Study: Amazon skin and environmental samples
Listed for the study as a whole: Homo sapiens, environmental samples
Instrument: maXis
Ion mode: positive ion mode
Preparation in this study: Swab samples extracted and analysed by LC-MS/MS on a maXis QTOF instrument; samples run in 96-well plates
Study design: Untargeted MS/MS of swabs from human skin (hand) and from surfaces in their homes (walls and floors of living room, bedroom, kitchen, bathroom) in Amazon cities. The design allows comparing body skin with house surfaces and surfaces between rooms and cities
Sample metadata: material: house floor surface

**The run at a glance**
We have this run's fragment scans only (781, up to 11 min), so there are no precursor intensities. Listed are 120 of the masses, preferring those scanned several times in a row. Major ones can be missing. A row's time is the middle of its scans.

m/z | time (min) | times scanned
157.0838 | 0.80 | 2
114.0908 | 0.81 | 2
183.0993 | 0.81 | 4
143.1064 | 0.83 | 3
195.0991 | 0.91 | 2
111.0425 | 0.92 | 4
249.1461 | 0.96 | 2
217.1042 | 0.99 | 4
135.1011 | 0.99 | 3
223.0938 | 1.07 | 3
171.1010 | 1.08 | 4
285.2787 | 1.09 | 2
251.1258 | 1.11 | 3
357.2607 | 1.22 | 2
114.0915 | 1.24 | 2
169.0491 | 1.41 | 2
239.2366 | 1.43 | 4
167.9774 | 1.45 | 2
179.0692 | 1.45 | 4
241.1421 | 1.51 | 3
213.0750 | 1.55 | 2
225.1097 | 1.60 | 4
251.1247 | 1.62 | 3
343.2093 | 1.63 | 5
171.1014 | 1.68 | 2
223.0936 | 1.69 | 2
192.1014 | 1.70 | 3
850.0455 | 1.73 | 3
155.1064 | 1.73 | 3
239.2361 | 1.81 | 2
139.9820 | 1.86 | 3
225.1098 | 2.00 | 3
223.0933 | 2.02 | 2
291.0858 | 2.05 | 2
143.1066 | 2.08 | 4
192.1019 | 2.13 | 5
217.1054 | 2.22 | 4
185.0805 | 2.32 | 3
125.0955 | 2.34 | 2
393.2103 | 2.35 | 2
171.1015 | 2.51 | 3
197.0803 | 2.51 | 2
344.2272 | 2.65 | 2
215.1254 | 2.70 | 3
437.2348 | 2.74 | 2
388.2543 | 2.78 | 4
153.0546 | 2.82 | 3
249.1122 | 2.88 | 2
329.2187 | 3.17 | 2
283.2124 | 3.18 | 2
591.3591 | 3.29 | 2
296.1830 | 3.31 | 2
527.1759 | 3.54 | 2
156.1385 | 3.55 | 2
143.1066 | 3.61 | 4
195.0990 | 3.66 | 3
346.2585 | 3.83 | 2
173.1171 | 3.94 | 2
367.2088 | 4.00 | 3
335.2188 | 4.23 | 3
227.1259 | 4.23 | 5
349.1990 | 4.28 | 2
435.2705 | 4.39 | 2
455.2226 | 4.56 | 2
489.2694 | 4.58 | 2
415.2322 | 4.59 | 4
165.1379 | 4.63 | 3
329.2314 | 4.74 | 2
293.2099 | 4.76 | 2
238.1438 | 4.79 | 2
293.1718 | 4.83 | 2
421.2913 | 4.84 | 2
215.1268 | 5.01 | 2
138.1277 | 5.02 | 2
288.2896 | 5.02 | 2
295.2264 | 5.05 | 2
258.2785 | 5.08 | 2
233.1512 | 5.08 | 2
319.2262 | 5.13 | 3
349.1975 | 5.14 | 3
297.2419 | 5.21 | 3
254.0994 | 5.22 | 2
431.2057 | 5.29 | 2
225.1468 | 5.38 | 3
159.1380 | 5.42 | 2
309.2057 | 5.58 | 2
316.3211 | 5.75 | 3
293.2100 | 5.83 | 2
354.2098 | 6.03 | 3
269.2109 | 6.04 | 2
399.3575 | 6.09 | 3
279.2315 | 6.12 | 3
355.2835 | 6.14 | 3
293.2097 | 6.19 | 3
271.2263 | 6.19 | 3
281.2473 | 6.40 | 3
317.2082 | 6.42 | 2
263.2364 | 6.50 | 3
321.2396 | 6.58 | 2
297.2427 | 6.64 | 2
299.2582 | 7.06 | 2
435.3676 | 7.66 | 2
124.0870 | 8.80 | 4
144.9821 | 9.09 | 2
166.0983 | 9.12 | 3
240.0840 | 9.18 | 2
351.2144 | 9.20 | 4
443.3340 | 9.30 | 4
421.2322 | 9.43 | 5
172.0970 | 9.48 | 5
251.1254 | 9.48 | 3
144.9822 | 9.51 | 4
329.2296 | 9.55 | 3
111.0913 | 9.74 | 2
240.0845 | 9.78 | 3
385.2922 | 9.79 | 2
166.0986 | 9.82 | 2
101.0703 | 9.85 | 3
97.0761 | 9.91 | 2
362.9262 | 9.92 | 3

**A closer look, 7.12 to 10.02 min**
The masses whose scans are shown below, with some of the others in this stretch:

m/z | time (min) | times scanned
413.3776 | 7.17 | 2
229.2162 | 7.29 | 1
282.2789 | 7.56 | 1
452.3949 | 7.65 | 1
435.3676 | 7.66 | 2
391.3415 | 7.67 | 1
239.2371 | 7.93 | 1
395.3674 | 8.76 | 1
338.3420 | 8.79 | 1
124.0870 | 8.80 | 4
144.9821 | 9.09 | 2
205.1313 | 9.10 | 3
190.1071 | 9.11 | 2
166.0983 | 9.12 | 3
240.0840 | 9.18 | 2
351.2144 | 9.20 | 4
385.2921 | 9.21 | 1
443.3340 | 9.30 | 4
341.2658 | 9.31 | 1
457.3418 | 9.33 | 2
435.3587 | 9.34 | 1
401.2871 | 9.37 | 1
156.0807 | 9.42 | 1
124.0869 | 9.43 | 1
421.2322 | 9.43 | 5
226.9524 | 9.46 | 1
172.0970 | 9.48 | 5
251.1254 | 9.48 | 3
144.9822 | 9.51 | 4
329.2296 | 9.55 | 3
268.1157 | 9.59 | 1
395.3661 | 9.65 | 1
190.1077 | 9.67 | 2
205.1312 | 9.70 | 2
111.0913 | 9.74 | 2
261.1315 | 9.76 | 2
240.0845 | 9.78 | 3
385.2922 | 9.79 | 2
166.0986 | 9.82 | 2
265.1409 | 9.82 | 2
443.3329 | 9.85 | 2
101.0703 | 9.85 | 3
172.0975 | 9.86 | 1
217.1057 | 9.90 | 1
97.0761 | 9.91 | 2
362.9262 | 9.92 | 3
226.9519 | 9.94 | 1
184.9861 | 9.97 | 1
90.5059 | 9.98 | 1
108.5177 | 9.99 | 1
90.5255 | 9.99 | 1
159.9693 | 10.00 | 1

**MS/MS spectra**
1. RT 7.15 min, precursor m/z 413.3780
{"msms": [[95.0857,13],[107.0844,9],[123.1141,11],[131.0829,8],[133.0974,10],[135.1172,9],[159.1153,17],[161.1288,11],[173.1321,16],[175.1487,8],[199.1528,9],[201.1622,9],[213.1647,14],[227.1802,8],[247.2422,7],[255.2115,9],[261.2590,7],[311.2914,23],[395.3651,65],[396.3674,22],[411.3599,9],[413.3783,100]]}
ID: The ion is C29H49O+.
Assigned peaks:
- 413.3783 C29H49O+ (precursor)
- 395.3651 C29H47+ loss of H2O
- 261.2590 C19H33+
- 255.2115 C19H27+
- 247.2422 C18H31+
- 227.1802 C17H23+
- 213.1647 C16H21+
- 175.1487 C13H19+
- 173.1321 C13H17+
- 135.1172 C10H15+
- 95.0857 C7H11+
Possible structures for C29H48O [M+H]+ (probability):
- C=C(C)C(CC)CCC(C)C1CCC2C3CC=C4CCCC(O)C4(C)C3CCC12C, p=0.07
- CCC(C=CC(C)C1CCC2C3CC=C4CCCC(O)C4(C)C3CCC12C)C(C)C, p=0.06
- something else, p=0.87

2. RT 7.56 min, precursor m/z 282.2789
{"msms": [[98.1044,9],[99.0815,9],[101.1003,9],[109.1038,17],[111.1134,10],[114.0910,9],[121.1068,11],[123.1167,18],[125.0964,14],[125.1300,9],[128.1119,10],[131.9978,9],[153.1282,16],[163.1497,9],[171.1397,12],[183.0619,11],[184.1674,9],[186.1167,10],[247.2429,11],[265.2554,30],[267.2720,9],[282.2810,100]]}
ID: The ion is C18H36NO+.

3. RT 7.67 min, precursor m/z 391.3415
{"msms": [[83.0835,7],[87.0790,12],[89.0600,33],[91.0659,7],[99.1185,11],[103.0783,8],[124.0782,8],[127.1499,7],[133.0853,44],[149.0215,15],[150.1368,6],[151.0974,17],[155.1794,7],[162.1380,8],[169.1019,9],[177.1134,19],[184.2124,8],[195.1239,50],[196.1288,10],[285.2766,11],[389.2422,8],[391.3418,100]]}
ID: C22H47O5+; most likely C22H46O5 as [M+H]+. No structure assigned.

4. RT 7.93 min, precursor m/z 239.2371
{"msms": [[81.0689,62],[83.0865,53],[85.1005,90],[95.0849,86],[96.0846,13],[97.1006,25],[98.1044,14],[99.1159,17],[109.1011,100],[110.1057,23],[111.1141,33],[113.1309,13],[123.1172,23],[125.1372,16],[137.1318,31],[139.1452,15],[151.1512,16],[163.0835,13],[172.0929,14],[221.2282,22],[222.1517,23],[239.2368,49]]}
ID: The ion is C16H31O+.
Assigned peaks:
- 239.2368 C16H31O+ (precursor)
- 137.1318 C10H17+
- 123.1172 C9H15+
- 109.1011 C8H13+
- 99.1159 C7H15+
- 97.1006 C7H13+
- 95.0849 C7H11+
- 85.1005 C6H13+
- 83.0865 C6H11+
- 81.0689 C6H9+

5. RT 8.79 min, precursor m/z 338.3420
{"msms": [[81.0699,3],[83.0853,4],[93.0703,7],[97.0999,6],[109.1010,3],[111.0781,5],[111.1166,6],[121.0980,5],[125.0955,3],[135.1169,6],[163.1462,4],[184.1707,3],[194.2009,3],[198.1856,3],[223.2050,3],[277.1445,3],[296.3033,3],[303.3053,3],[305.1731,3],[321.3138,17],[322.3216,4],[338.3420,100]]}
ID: Tentatively the lipid FA 22:1 amide (C22H43NO, [M+H]+).
Assigned peaks:
- 338.3420 C22H44NO+ (precursor)
- 321.3138 C22H41O+ loss of NH3
- 303.3053 C22H39+ loss of H2O + NH3
- 223.2050 C15H27O+
- 198.1856 C12H24NO+
- 184.1707 C11H22NO+
- 135.1169 C10H15+
- 125.0955 C8H13O+
- 111.1166 C8H15+
- 109.1010 C8H13+
- 93.0703 C7H9+
- 83.0853 C6H11+
- 81.0699 C6H9+

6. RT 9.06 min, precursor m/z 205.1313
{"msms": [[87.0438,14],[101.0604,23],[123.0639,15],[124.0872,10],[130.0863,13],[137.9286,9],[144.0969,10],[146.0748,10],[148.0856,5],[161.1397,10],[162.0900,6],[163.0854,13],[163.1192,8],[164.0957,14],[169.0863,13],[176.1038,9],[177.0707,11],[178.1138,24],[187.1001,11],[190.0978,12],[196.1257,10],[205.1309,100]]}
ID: Low-mass fragments fit 161.1397 C6H17N4O+.

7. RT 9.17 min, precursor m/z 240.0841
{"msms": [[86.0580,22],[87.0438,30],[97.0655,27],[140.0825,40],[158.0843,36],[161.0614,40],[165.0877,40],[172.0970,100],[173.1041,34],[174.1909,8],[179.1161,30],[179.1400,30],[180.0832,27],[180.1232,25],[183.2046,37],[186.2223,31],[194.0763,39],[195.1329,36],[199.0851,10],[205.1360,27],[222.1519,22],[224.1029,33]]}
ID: Low-mass fragments fit 97.0655 C6H9O+, 87.0438 C4H7O2+.

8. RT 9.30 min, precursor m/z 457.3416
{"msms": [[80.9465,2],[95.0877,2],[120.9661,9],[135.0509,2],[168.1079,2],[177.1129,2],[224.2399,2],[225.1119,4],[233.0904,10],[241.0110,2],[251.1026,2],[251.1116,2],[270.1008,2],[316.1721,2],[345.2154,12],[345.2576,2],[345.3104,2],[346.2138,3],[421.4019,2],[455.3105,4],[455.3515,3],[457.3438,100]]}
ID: Tentatively Tris(2-ethylhexyl)phosphate, CCCCC(CC)COP(=O)(OCC(CC)CCCC)OCC(CC)CCCC (C24H51O4P, [M+Na]+).

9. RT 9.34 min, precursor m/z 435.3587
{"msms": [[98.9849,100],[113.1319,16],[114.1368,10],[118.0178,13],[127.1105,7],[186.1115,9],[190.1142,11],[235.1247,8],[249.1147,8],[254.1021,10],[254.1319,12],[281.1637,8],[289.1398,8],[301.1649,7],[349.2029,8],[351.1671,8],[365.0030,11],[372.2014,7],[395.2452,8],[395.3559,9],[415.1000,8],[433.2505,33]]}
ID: Appears at about the same time as scan 8, and together they fit one molecule, C24H51O4P, as [M+Na]+ there and [M+H]+ here. Tentatively Tris(2-ethylhexyl)phosphate, CCCCC(CC)COP(=O)(OCC(CC)CCCC)OCC(CC)CCCC (C24H51O4P, [M+H]+). Likely class: Organic phosphoric acids and derivatives.
Assigned peaks:
- 113.1319 C8H17+
- 98.9849 H4O4P+
Possible structures for C24H51O4P [M+H]+ (probability):
- Tris(2-ethylhexyl)phosphate, CCCCC(CC)COP(=O)(OCC(CC)CCCC)OCC(CC)CCCC, p=0.62
- trioctyl phosphate, CCCCCCCCOP(=O)(OCCCCCCCC)OCCCCCCCC, p=0.04
- something else, p=0.34

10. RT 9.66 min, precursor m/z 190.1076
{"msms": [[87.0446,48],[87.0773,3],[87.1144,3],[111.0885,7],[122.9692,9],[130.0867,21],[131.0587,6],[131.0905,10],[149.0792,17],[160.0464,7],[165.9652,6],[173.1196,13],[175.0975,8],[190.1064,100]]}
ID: The ion is C8H16NO4+.

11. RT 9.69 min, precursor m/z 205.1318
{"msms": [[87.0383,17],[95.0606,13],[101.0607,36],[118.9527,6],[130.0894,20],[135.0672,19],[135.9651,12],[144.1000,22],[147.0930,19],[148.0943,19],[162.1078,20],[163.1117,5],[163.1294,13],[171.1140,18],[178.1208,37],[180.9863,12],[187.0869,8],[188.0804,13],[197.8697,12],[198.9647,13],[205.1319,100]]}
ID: Losses from the precursor: HCN to 178.1208. Low-mass fragments fit 95.0606 C5H7N2+.

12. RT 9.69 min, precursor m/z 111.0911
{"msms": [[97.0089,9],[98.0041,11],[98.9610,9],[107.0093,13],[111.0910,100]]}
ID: Ion formula probably C6H11N2+. A better scan would help confirm this.

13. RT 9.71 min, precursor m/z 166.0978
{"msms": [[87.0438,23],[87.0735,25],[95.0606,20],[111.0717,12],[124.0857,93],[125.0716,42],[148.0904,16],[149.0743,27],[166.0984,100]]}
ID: Ion formula probably C8H12N3O+. A better scan would help confirm this.

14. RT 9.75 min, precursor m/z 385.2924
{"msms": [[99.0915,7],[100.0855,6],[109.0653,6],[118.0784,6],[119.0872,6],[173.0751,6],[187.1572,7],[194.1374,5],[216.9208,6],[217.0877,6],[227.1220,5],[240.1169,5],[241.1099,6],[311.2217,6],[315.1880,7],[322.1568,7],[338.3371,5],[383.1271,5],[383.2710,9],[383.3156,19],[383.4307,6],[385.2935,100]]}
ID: Low-mass fragments fit 109.0653 C7H9O+, 99.0915 C5H11N2+.

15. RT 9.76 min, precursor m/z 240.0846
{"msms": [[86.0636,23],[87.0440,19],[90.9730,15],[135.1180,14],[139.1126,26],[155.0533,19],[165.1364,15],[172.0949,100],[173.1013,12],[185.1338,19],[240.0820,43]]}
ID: Ion formula probably C9H15NNaO5+. This ion alone may not settle the call.

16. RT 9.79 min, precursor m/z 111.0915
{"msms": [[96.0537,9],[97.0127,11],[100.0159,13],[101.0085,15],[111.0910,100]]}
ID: Ion formula probably C6H11N2+.

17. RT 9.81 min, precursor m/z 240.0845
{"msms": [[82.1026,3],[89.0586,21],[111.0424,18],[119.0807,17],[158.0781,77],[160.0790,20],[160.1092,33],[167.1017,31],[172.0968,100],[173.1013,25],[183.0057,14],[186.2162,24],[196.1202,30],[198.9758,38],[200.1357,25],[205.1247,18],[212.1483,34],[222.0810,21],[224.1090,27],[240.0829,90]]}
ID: Losses from the precursor: C5H7NO3 to 111.0424. Low-mass fragments fit 119.0807 C4H11N2O2+.

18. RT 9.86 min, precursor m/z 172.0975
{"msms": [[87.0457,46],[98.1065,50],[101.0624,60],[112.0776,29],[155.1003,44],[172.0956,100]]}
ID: Ion formula probably C8H14NO3+.

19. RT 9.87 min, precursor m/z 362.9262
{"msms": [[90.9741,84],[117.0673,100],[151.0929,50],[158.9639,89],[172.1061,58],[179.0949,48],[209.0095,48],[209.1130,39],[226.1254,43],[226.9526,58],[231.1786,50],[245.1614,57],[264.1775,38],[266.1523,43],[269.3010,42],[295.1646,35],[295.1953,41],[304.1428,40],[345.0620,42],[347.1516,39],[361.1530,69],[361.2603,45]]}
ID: Likely salt cluster ion. A better scan would help confirm this.

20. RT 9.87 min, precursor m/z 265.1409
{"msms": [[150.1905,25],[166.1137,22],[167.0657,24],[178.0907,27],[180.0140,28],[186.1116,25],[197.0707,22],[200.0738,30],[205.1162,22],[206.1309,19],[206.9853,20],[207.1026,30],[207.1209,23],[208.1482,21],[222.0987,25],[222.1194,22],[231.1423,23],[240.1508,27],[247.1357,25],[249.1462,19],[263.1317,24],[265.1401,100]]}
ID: Not annotated.

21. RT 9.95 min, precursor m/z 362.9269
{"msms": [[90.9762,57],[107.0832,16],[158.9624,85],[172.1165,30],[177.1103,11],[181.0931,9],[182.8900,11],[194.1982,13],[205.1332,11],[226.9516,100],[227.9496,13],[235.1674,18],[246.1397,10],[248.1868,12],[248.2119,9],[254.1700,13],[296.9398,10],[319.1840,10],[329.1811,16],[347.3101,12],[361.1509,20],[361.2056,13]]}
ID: Likely salt cluster ion. A better scan would help confirm this.

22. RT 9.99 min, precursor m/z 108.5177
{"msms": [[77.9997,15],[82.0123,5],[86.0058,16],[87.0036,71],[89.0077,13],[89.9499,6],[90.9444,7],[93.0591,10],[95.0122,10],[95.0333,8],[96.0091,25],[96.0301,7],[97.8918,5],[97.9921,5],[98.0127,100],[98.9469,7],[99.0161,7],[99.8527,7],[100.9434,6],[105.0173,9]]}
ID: Not annotated.

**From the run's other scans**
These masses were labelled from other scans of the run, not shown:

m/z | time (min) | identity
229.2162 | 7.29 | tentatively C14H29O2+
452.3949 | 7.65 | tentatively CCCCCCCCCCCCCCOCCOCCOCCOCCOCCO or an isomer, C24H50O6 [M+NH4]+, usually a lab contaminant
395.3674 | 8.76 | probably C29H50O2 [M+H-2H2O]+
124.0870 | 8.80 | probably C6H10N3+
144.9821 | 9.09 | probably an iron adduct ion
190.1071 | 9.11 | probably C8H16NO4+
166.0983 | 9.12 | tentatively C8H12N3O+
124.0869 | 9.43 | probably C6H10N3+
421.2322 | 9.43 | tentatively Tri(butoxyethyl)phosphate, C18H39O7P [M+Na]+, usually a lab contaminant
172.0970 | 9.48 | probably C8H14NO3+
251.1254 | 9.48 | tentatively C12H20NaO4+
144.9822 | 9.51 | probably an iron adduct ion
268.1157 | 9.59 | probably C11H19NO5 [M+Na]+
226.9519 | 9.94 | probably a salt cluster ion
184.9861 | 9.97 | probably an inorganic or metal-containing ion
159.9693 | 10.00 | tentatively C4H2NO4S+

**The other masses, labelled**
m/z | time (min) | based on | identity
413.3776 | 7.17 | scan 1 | C29H49O+
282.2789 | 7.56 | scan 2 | probably C18H36NO+
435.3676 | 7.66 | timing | probably [M+H]+ of the molecule that gives 452.3949 (tentatively CCCCCCCCCCCCCCOCCOCCOCCOCCOCCO or an isomer), usually a lab contaminant
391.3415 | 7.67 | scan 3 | probably C22H46O5 [M+H]+
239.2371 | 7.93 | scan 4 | C16H31O+
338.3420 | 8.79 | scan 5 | tentatively FA 22:1 amide, C22H43NO [M+H]+, usually a lab contaminant
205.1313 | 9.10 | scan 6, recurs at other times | unassigned (perhaps background, or a peak's tail)
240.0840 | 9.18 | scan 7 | unassigned
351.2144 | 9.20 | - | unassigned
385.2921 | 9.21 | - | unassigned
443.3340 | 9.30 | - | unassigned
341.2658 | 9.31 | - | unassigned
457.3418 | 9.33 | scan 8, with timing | probably [M+Na]+ of the molecule that gives 435.3587 (tentatively Tris(2-ethylhexyl)phosphate), usually a lab contaminant
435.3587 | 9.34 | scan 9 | tentatively Tris(2-ethylhexyl)phosphate, C24H51O4P [M+H]+, usually a lab contaminant
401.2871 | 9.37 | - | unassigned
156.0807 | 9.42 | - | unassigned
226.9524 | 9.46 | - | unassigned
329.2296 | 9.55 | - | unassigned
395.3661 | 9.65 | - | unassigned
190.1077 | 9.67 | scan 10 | probably C8H16NO4+
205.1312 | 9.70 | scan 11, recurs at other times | unassigned (perhaps background, or a peak's tail)
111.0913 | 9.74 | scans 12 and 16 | tentatively C6H11N2+
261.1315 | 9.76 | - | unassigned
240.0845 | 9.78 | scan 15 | tentatively C9H15NNaO5+
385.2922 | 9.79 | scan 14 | unassigned
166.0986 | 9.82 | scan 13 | tentatively C8H12N3O+
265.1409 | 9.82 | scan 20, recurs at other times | unassigned (perhaps background, or a peak's tail)
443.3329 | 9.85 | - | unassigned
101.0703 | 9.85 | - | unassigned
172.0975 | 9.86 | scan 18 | tentatively C8H14NO3+
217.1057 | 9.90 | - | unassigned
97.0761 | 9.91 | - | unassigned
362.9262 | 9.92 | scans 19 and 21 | probably a salt cluster ion
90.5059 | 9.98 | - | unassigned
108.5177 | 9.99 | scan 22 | unassigned
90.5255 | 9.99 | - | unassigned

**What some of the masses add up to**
- At 7.65 min, 2 masses probably come from one molecule, tentatively CCCCCCCCCCCCCCOCCOCCOCCOCCOCCO or an isomer (C24H50O6), usually a lab contaminant: 452.3949 [M+NH4]+ and 435.3676 [M+H]+.
- At 9.34 min, 2 masses probably come from one molecule, tentatively Tris(2-ethylhexyl)phosphate (C24H51O4P), usually a lab contaminant: 435.3587 [M+H]+ and 457.3418 [M+Na]+.